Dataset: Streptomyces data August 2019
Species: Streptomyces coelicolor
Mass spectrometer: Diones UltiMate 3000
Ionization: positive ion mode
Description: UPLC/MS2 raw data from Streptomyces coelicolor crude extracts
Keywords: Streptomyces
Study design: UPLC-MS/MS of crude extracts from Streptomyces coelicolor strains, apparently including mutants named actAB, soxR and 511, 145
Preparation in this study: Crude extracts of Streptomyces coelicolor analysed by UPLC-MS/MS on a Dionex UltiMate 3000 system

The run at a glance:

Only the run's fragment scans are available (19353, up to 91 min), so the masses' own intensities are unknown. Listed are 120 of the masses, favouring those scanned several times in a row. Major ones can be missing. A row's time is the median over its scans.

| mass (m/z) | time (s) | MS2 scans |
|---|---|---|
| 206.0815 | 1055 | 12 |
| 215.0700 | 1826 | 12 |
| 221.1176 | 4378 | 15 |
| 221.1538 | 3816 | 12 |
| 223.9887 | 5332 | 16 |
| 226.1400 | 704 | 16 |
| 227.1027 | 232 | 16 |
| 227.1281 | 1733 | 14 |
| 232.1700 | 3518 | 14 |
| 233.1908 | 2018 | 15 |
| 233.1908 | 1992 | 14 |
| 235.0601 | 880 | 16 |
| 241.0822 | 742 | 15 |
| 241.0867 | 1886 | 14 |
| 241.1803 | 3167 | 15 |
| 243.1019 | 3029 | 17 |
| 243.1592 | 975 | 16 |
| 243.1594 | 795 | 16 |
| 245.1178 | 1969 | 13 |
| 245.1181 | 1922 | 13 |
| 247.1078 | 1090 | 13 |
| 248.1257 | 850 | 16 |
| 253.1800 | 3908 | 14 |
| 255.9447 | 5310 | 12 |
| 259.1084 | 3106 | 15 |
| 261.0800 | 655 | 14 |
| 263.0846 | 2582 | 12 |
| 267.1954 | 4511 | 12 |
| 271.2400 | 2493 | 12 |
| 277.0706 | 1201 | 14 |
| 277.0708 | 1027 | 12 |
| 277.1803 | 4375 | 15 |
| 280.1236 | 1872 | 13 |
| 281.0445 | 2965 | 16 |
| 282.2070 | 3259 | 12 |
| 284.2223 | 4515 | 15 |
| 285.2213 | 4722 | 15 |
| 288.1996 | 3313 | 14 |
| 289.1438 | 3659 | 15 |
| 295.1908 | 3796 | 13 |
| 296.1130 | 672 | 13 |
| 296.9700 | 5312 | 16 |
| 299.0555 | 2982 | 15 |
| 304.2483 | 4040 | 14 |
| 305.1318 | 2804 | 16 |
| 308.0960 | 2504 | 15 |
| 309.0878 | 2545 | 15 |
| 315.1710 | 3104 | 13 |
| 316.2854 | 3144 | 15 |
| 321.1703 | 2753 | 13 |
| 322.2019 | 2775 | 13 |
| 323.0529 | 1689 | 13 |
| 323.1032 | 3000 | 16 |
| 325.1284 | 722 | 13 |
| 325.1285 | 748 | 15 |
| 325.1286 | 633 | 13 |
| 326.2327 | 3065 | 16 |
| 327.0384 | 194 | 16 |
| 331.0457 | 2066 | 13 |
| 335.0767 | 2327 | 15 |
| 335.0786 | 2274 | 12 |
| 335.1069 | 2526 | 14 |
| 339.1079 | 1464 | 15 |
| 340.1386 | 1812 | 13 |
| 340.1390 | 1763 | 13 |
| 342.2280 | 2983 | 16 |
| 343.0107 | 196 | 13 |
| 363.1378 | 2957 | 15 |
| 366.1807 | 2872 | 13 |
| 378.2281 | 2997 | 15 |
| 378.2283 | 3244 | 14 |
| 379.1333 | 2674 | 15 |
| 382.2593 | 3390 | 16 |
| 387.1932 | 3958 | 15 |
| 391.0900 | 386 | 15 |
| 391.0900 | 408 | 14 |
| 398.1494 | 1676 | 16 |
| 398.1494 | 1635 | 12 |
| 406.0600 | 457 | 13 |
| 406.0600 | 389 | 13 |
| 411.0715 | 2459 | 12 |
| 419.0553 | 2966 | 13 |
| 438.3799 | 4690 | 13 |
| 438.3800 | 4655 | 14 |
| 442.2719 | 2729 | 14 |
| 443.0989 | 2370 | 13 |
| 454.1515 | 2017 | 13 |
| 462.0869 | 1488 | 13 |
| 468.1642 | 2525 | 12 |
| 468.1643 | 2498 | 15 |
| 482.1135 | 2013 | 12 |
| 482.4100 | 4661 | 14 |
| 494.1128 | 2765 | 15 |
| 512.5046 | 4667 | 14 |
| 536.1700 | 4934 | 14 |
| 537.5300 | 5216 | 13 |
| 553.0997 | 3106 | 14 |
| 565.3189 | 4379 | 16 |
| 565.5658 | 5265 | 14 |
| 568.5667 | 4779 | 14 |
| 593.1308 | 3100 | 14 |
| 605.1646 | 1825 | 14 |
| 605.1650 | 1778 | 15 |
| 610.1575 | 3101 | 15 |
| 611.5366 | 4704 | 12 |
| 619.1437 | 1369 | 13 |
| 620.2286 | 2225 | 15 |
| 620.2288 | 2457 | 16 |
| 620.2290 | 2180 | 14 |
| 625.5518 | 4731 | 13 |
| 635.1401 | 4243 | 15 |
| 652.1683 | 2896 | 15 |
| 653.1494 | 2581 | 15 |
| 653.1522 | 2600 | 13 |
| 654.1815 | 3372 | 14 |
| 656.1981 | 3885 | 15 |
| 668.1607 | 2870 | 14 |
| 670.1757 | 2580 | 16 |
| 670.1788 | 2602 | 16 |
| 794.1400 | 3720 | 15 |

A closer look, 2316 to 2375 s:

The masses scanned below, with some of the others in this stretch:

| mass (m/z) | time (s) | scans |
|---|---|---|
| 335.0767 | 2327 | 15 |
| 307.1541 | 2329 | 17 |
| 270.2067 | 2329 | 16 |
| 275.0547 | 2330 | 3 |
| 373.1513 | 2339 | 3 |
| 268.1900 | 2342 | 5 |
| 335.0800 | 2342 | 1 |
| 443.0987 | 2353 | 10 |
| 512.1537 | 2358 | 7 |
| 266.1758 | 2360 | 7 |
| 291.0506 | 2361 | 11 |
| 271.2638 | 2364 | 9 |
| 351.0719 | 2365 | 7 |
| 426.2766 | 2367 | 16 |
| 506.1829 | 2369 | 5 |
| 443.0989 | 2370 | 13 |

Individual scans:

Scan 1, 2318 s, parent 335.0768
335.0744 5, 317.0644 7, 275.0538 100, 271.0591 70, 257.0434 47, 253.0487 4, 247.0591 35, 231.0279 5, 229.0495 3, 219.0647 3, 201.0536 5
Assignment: Likely formula C16H14O8 ([M+H]+, ion C16H15O8+). Estimated probability 0.94.
Fragment ions:
m/z 335.0744 C16H15O8+ precursor
m/z 317.0644 C16H13O7+ loss of H2O
m/z 275.0538 C14H11O6+ loss of C2H4O2
m/z 271.0591 C15H11O5+ loss of CH2O2 + H2O
m/z 257.0434 C14H9O5+ loss of C2H6O3
m/z 247.0591 C13H11O5+ loss of C3H4O3
m/z 231.0279 C12H7O5+
m/z 201.0536 C12H9O3+

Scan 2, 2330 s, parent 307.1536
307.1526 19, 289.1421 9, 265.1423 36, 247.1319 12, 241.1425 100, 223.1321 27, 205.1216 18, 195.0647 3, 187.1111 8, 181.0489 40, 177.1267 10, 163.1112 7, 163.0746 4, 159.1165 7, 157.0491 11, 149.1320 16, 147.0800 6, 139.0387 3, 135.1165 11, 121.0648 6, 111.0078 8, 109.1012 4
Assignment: The ion is C17H23O5+. Estimated probability 1.00.
Fragment ions:
m/z 307.1526 C17H23O5+ precursor
m/z 289.1421 C17H21O4+ loss of H2O
m/z 265.1423 C15H21O4+ loss of C2H2O
m/z 247.1319 C15H19O3+ loss of C2H4O2
m/z 241.1425 C13H21O4+ loss of C4H2O
m/z 223.1321 C13H19O3+ loss of C4H4O2
m/z 205.1216 C13H17O2+
m/z 187.1111 C13H15O+
m/z 181.0489 C9H9O4+
m/z 177.1267 C12H17O+
m/z 163.1112 C11H15O+
m/z 163.0746 C10H11O2+
m/z 159.1165 C12H15+
m/z 157.0491 C7H9O4+
m/z 149.1320 C11H17+
m/z 147.0800 C10H11O+
m/z 135.1165 C10H15+
m/z 121.0648 C8H9O+
m/z 111.0078 C5H3O3+
m/z 109.1012 C8H13+

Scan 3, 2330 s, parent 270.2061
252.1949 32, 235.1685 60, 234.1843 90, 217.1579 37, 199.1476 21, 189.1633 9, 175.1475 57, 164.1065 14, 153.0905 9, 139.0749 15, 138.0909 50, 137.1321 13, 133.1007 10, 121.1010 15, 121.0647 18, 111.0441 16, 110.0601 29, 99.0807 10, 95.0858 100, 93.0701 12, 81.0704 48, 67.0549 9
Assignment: The ion is C15H28NO3+. Estimated probability 1.00.
Fragment ions:
m/z 252.1949 C15H26NO2+ loss of H2O
m/z 235.1685 C15H23O2+ loss of H2O + NH3
m/z 234.1843 C15H24NO+ loss of 2 H2O
m/z 217.1579 C15H21O+ loss of 2 H2O + NH3
m/z 199.1476 C15H19+
m/z 189.1633 C14H21+
m/z 175.1475 C13H19+
m/z 153.0905 C9H13O2+
m/z 139.0749 C8H11O2+
m/z 138.0909 C8H12NO+
m/z 137.1321 C10H17+
m/z 133.1007 C10H13+
m/z 121.1010 C9H13+
m/z 121.0647 C8H9O+
m/z 111.0441 C6H7O2+
m/z 110.0601 C6H8NO+
m/z 99.0807 C6H11O+
m/z 95.0858 C7H11+
m/z 93.0701 C7H9+
m/z 81.0704 C6H9+
m/z 67.0549 C5H7+

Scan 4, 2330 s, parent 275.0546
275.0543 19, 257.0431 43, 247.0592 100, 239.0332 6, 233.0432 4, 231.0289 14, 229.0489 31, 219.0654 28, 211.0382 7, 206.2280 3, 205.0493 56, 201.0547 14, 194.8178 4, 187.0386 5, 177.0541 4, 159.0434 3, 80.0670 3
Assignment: The ion is C14H11O6+. Estimated probability 1.00.
Fragment ions:
m/z 275.0543 C14H11O6+ precursor
m/z 257.0431 C14H9O5+ loss of H2O
m/z 247.0592 C13H11O5+ loss of CO
m/z 231.0289 C12H7O5+ loss of C2H4O
m/z 229.0489 C13H9O4+ loss of CH2O2
m/z 219.0654 C12H11O4+ loss of C2O2
m/z 211.0382 C13H7O3+ loss of CH2O2 + H2O
m/z 205.0493 C11H9O4+ loss of C3H2O2
m/z 201.0547 C12H9O3+ loss of C2H2O3
m/z 187.0386 C11H7O3+ loss of C3H4O3

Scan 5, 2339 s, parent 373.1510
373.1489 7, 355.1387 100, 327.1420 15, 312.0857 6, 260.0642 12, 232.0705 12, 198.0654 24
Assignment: Likely formula C18H20N4O5 ([M+H]+, ion C18H21N4O5+). Estimated probability 0.94. Class: Carboxylic acids and derivatives.
Fragment ions:
m/z 373.1489 C18H21N4O5+ precursor
m/z 355.1387 C18H19N4O4+ loss of H2O
m/z 312.0857 C17H14NO5+ loss of CH7N3
m/z 232.0705 C11H10N3O3+
m/z 198.0654 C11H8N3O+

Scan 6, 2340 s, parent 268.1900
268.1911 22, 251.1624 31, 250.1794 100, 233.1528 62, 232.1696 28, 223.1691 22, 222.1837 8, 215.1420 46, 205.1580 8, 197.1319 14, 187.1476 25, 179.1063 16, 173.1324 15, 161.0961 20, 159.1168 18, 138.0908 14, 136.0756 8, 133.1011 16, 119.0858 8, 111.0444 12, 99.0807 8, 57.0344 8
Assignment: Likely formula C15H25NO3 ([M+H]+, ion C15H26NO3+). Estimated probability 0.81.
Fragment ions:
m/z 268.1911 C15H26NO3+ precursor
m/z 251.1624 C15H23O3+ loss of NH3
m/z 250.1794 C15H24NO2+ loss of H2O
m/z 233.1528 C15H21O2+ loss of H2O + NH3
m/z 232.1696 C15H22NO+ loss of 2 H2O
m/z 223.1691 C14H23O2+ loss of CH3NO
m/z 222.1837 C14H24NO+ loss of CH2O2
m/z 215.1420 C15H19O+ loss of 2 H2O + NH3
m/z 205.1580 C14H21O+ loss of CH5NO2
m/z 197.1319 C15H17+
m/z 187.1476 C14H19+
m/z 179.1063 C11H15O2+ loss of C4H11NO
m/z 173.1324 C13H17+
m/z 159.1168 C12H15+
m/z 138.0908 C8H12NO+
m/z 136.0756 C8H10NO+
m/z 133.1011 C10H13+
m/z 119.0858 C9H11+
m/z 111.0444 C6H7O2+
m/z 99.0807 C6H11O+
m/z 57.0344 C3H5O+

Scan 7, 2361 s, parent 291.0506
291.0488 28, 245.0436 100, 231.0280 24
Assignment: Ion formula probably C14H11O7+. Estimated probability 0.83.
Fragment ions:
m/z 291.0488 C14H11O7+ precursor
m/z 245.0436 C13H9O5+ loss of CH2O2
m/z 231.0280 C12H7O5+ loss of C2H4O2

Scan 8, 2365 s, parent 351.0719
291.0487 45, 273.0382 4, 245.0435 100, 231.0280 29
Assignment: The ion is C16H15O9+. Estimated probability 0.98.
Fragment ions:
m/z 291.0487 C14H11O7+ loss of C2H4O2
m/z 273.0382 C14H9O6+ loss of C2H6O3
m/z 245.0435 C13H9O5+
m/z 231.0280 C12H7O5+

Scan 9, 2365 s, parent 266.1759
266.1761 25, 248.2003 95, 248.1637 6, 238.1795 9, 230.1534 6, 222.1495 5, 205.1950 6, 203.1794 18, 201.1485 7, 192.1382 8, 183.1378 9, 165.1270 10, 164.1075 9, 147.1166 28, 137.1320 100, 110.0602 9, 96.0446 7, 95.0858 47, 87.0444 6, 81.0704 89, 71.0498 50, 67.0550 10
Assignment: The ion is C15H24NO3+. Estimated probability 1.00.
Fragment ions:
m/z 266.1761 C15H24NO3+ precursor
m/z 248.1637 C15H22NO2+ loss of H2O
m/z 238.1795 C14H24NO2+ loss of CO
m/z 230.1534 C15H20NO+ loss of 2 H2O
m/z 222.1495 C13H20NO2+ loss of C2H4O
m/z 201.1485 C11H21O3+ loss of C4H3N
m/z 192.1382 C12H18NO+ loss of C3H6O2
m/z 183.1378 C11H19O2+ loss of C4H5NO
m/z 165.1270 C11H17O+
m/z 164.1075 C10H14NO+
m/z 147.1166 C11H15+
m/z 137.1320 C10H17+
m/z 110.0602 C6H8NO+
m/z 96.0446 C5H6NO+
m/z 95.0858 C7H11+
m/z 87.0444 C4H7O2+
m/z 81.0704 C6H9+
m/z 71.0498 C4H7O+
m/z 67.0550 C5H7+

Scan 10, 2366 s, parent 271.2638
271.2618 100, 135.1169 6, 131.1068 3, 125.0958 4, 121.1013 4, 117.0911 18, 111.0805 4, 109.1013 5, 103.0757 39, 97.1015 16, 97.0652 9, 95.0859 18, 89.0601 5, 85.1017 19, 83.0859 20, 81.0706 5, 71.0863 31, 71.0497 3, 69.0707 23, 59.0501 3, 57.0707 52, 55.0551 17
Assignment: Likely formula C17H34O2 ([M+H]+, ion C17H35O2+). Estimated probability 0.98. Class: Fatty Acyls.
Fragment ions:
m/z 271.2618 C17H35O2+ precursor
m/z 135.1169 C10H15+
m/z 131.1068 C7H15O2+
m/z 125.0958 C8H13O+
m/z 121.1013 C9H13+
m/z 117.0911 C6H13O2+
m/z 111.0805 C7H11O+
m/z 109.1013 C8H13+
m/z 103.0757 C5H11O2+
m/z 97.1015 C7H13+
m/z 97.0652 C6H9O+
m/z 95.0859 C7H11+
m/z 85.1017 C6H13+
m/z 83.0859 C6H11+
m/z 81.0706 C6H9+
m/z 71.0863 C5H11+
m/z 71.0497 C4H7O+
m/z 69.0707 C5H9+
m/z 57.0707 C4H9+
m/z 55.0551 C4H7+
Chance of each structure for C17H34O2 [M+H]+:
Methyl hexadecanoate, CCCCCCCCCCCCCCCC(=O)OC, p=0.38
something else, p=0.62

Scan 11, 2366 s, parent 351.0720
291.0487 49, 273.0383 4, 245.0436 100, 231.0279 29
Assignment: The ion is C16H15O9+. Estimated probability 0.98.
Fragment ions:
m/z 291.0487 C14H11O7+ loss of C2H4O2
m/z 245.0436 C13H9O5+
m/z 231.0279 C12H7O5+

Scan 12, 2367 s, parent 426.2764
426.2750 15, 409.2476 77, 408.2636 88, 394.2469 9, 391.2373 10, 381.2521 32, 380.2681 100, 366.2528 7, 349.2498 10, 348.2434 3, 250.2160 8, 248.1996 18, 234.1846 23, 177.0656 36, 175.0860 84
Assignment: The ion is C25H36N3O3+. Estimated probability 1.00.
Fragment ions:
m/z 426.2750 C25H36N3O3+ precursor
m/z 409.2476 C25H33N2O3+ loss of NH3
m/z 408.2636 C25H34N3O2+ loss of H2O
m/z 394.2469 C24H32N3O2+ loss of CH4O
m/z 391.2373 C25H31N2O2+ loss of H2O + NH3
m/z 381.2521 C24H33N2O2+ loss of CH3NO
m/z 380.2681 C24H34N3O+ loss of CH2O2
m/z 366.2528 C23H32N3O+ loss of C2H4O2
m/z 250.2160 C16H28NO+
m/z 248.1996 C16H26NO+
m/z 234.1846 C15H24NO+
m/z 177.0656 C9H9N2O2+
m/z 175.0860 C10H11N2O+

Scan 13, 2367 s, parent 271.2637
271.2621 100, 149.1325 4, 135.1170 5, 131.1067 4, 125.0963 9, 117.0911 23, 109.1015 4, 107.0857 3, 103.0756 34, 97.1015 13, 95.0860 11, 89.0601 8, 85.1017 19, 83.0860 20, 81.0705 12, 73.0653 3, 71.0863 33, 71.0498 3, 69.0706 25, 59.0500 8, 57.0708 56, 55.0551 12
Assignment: Likely formula C17H34O2 ([M+H]+, ion C17H35O2+). Estimated probability 0.99. Class: Fatty Acyls.
Fragment ions:
m/z 271.2621 C17H35O2+ precursor
m/z 149.1325 C11H17+
m/z 135.1170 C10H15+
m/z 131.1067 C7H15O2+
m/z 125.0963 C8H13O+
m/z 117.0911 C6H13O2+
m/z 109.1015 C8H13+
m/z 107.0857 C8H11+
m/z 103.0756 C5H11O2+
m/z 97.1015 C7H13+
m/z 95.0860 C7H11+
m/z 85.1017 C6H13+
m/z 83.0860 C6H11+
m/z 81.0705 C6H9+
m/z 73.0653 C4H9O+
m/z 71.0863 C5H11+
m/z 71.0498 C4H7O+
m/z 69.0706 C5H9+
m/z 59.0500 C3H7O+
m/z 57.0708 C4H9+
Chance of each structure for C17H34O2 [M+H]+:
Methyl hexadecanoate, CCCCCCCCCCCCCCCC(=O)OC, p=0.38
something else, p=0.62

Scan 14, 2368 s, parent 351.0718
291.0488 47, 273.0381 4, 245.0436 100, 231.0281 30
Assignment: The ion is C16H15O9+. Estimated probability 0.98.
Fragment ions:
m/z 291.0488 C14H11O7+ loss of C2H4O2
m/z 245.0436 C13H9O5+
m/z 231.0281 C12H7O5+

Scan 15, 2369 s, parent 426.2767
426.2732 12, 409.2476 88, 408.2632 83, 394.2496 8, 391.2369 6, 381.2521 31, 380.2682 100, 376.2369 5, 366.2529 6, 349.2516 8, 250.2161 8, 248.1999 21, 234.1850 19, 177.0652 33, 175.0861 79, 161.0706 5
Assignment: The ion is C25H36N3O3+. Estimated probability 1.00.
Fragment ions:
m/z 426.2732 C25H36N3O3+ precursor
m/z 409.2476 C25H33N2O3+ loss of NH3
m/z 408.2632 C25H34N3O2+ loss of H2O
m/z 394.2496 C24H32N3O2+ loss of CH4O
m/z 391.2369 C25H31N2O2+ loss of H2O + NH3
m/z 381.2521 C24H33N2O2+ loss of CH3NO
m/z 380.2682 C24H34N3O+ loss of CH2O2
m/z 376.2369 C24H30N3O+
m/z 366.2529 C23H32N3O+ loss of C2H4O2
m/z 250.2161 C16H28NO+
m/z 248.1999 C16H26NO+
m/z 234.1850 C15H24NO+
m/z 177.0652 C9H9N2O2+
m/z 175.0861 C10H11N2O+
m/z 161.0706 C9H9N2O+

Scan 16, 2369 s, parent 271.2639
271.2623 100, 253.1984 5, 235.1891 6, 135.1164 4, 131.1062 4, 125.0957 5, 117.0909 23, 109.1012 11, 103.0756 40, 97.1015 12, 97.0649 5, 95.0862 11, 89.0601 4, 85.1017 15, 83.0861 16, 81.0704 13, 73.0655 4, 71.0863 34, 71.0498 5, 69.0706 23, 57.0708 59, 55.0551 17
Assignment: Likely formula C17H34O2 ([M+H]+, ion C17H35O2+). Estimated probability 0.98. Class: Fatty Acyls.
Fragment ions:
m/z 271.2623 C17H35O2+ precursor
m/z 135.1164 C10H15+
m/z 131.1062 C7H15O2+
m/z 125.0957 C8H13O+
m/z 117.0909 C6H13O2+
m/z 109.1012 C8H13+
m/z 103.0756 C5H11O2+
m/z 97.1015 C7H13+
m/z 97.0649 C6H9O+
m/z 95.0862 C7H11+
m/z 85.1017 C6H13+
m/z 83.0861 C6H11+
m/z 81.0704 C6H9+
m/z 73.0655 C4H9O+
m/z 71.0863 C5H11+
m/z 71.0498 C4H7O+
m/z 69.0706 C5H9+
m/z 57.0708 C4H9+
m/z 55.0551 C4H7+
Chance of each structure for C17H34O2 [M+H]+:
Methyl hexadecanoate, CCCCCCCCCCCCCCCC(=O)OC, p=0.38
something else, p=0.62

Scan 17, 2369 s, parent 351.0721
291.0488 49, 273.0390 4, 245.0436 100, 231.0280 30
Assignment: The ion is C16H15O9+. Estimated probability 0.98.
Fragment ions:
m/z 291.0488 C14H11O7+ loss of C2H4O2
m/z 245.0436 C13H9O5+
m/z 231.0280 C12H7O5+

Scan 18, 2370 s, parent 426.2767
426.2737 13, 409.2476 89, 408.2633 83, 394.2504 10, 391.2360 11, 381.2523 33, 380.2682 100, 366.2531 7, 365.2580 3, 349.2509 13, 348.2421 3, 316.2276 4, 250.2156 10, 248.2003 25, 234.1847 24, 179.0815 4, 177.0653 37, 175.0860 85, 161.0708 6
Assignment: The ion is C25H36N3O3+. Estimated probability 1.00.
Fragment ions:
m/z 426.2737 C25H36N3O3+ precursor
m/z 409.2476 C25H33N2O3+ loss of NH3
m/z 408.2633 C25H34N3O2+ loss of H2O
m/z 394.2504 C24H32N3O2+ loss of CH4O
m/z 391.2360 C25H31N2O2+ loss of H2O + NH3
m/z 381.2523 C24H33N2O2+ loss of CH3NO
m/z 380.2682 C24H34N3O+ loss of CH2O2
m/z 366.2531 C23H32N3O+ loss of C2H4O2
m/z 250.2156 C16H28NO+
m/z 248.2003 C16H26NO+
m/z 234.1847 C15H24NO+
m/z 177.0653 C9H9N2O2+
m/z 175.0860 C10H11N2O+
m/z 161.0708 C9H9N2O+

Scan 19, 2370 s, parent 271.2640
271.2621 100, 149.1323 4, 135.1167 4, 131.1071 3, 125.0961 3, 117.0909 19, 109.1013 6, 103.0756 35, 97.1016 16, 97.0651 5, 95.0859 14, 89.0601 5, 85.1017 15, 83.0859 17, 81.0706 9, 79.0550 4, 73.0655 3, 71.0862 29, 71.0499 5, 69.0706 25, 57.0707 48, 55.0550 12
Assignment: Likely formula C17H34O2 ([M+H]+, ion C17H35O2+). Estimated probability 0.97. Class: Fatty Acyls.
Fragment ions:
m/z 271.2621 C17H35O2+ precursor
m/z 149.1323 C11H17+
m/z 135.1167 C10H15+
m/z 131.1071 C7H15O2+
m/z 125.0961 C8H13O+
m/z 117.0909 C6H13O2+
m/z 109.1013 C8H13+
m/z 103.0756 C5H11O2+
m/z 97.1016 C7H13+
m/z 97.0651 C6H9O+
m/z 95.0859 C7H11+
m/z 85.1017 C6H13+
m/z 83.0859 C6H11+
m/z 81.0706 C6H9+
m/z 79.0550 C6H7+
m/z 73.0655 C4H9O+
m/z 71.0862 C5H11+
m/z 71.0499 C4H7O+
m/z 69.0706 C5H9+
m/z 57.0707 C4H9+
m/z 55.0550 C4H7+
Chance of each structure for C17H34O2 [M+H]+:
Methyl hexadecanoate, CCCCCCCCCCCCCCCC(=O)OC, p=0.38
something else, p=0.62

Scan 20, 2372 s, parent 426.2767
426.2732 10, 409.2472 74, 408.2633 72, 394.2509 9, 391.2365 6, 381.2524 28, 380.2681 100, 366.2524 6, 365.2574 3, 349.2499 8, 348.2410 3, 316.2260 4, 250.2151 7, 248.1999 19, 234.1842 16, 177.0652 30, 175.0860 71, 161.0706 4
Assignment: The ion is C25H36N3O3+. Estimated probability 1.00.
Fragment ions:
m/z 426.2732 C25H36N3O3+ precursor
m/z 409.2472 C25H33N2O3+ loss of NH3
m/z 408.2633 C25H34N3O2+ loss of H2O
m/z 391.2365 C25H31N2O2+ loss of H2O + NH3
m/z 381.2524 C24H33N2O2+ loss of CH3NO
m/z 380.2681 C24H34N3O+ loss of CH2O2
m/z 366.2524 C23H32N3O+ loss of C2H4O2
m/z 316.2260 C20H30NO2+
m/z 250.2151 C16H28NO+
m/z 248.1999 C16H26NO+
m/z 234.1842 C15H24NO+
m/z 177.0652 C9H9N2O2+
m/z 175.0860 C10H11N2O+
m/z 161.0706 C9H9N2O+

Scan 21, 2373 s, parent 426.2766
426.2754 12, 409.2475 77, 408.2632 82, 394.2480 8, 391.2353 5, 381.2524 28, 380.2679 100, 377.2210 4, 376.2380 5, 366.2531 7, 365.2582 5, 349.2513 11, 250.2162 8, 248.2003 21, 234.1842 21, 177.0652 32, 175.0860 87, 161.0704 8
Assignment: The ion is C25H36N3O3+. Estimated probability 1.00.
Fragment ions:
m/z 426.2754 C25H36N3O3+ precursor
m/z 409.2475 C25H33N2O3+ loss of NH3
m/z 408.2632 C25H34N3O2+ loss of H2O
m/z 394.2480 C24H32N3O2+ loss of CH4O
m/z 391.2353 C25H31N2O2+ loss of H2O + NH3
m/z 381.2524 C24H33N2O2+ loss of CH3NO
m/z 380.2679 C24H34N3O+ loss of CH2O2
m/z 377.2210 C24H29N2O2+
m/z 376.2380 C24H30N3O+
m/z 366.2531 C23H32N3O+ loss of C2H4O2
m/z 365.2582 C24H33N2O+ loss of CH3NO2
m/z 250.2162 C16H28NO+
m/z 248.2003 C16H26NO+
m/z 234.1842 C15H24NO+
m/z 177.0652 C9H9N2O2+
m/z 175.0860 C10H11N2O+
m/z 161.0704 C9H9N2O+

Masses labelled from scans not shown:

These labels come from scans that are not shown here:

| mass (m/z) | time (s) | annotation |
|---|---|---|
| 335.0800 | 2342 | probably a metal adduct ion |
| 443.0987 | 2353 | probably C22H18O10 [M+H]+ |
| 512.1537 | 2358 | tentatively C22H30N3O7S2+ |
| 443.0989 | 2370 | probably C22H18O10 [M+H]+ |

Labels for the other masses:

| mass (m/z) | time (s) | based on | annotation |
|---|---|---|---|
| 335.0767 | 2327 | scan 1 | probably C16H14O8 [M+H]+ |
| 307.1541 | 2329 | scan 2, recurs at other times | C17H23O5+ (perhaps background, or a peak's tail) |
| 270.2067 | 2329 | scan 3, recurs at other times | C15H28NO3+ (perhaps background, or a peak's tail) |
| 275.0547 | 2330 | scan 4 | C14H11O6+ |
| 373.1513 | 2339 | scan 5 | probably C18H20N4O5 [M+H]+ |
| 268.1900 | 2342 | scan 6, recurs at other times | probably C15H25NO3 [M+H]+ (perhaps background, or a peak's tail) |
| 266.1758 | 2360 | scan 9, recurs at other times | C15H24NO3+ (perhaps background, or a peak's tail) |
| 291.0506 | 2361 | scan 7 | tentatively C14H11O7+ |
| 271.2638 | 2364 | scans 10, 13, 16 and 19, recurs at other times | probably C17H34O2 [M+H]+ (perhaps background, or a peak's tail) |
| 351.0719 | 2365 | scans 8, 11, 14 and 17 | C16H15O9+ |
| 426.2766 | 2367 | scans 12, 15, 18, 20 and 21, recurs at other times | C25H36N3O3+ (perhaps background, or a peak's tail) |
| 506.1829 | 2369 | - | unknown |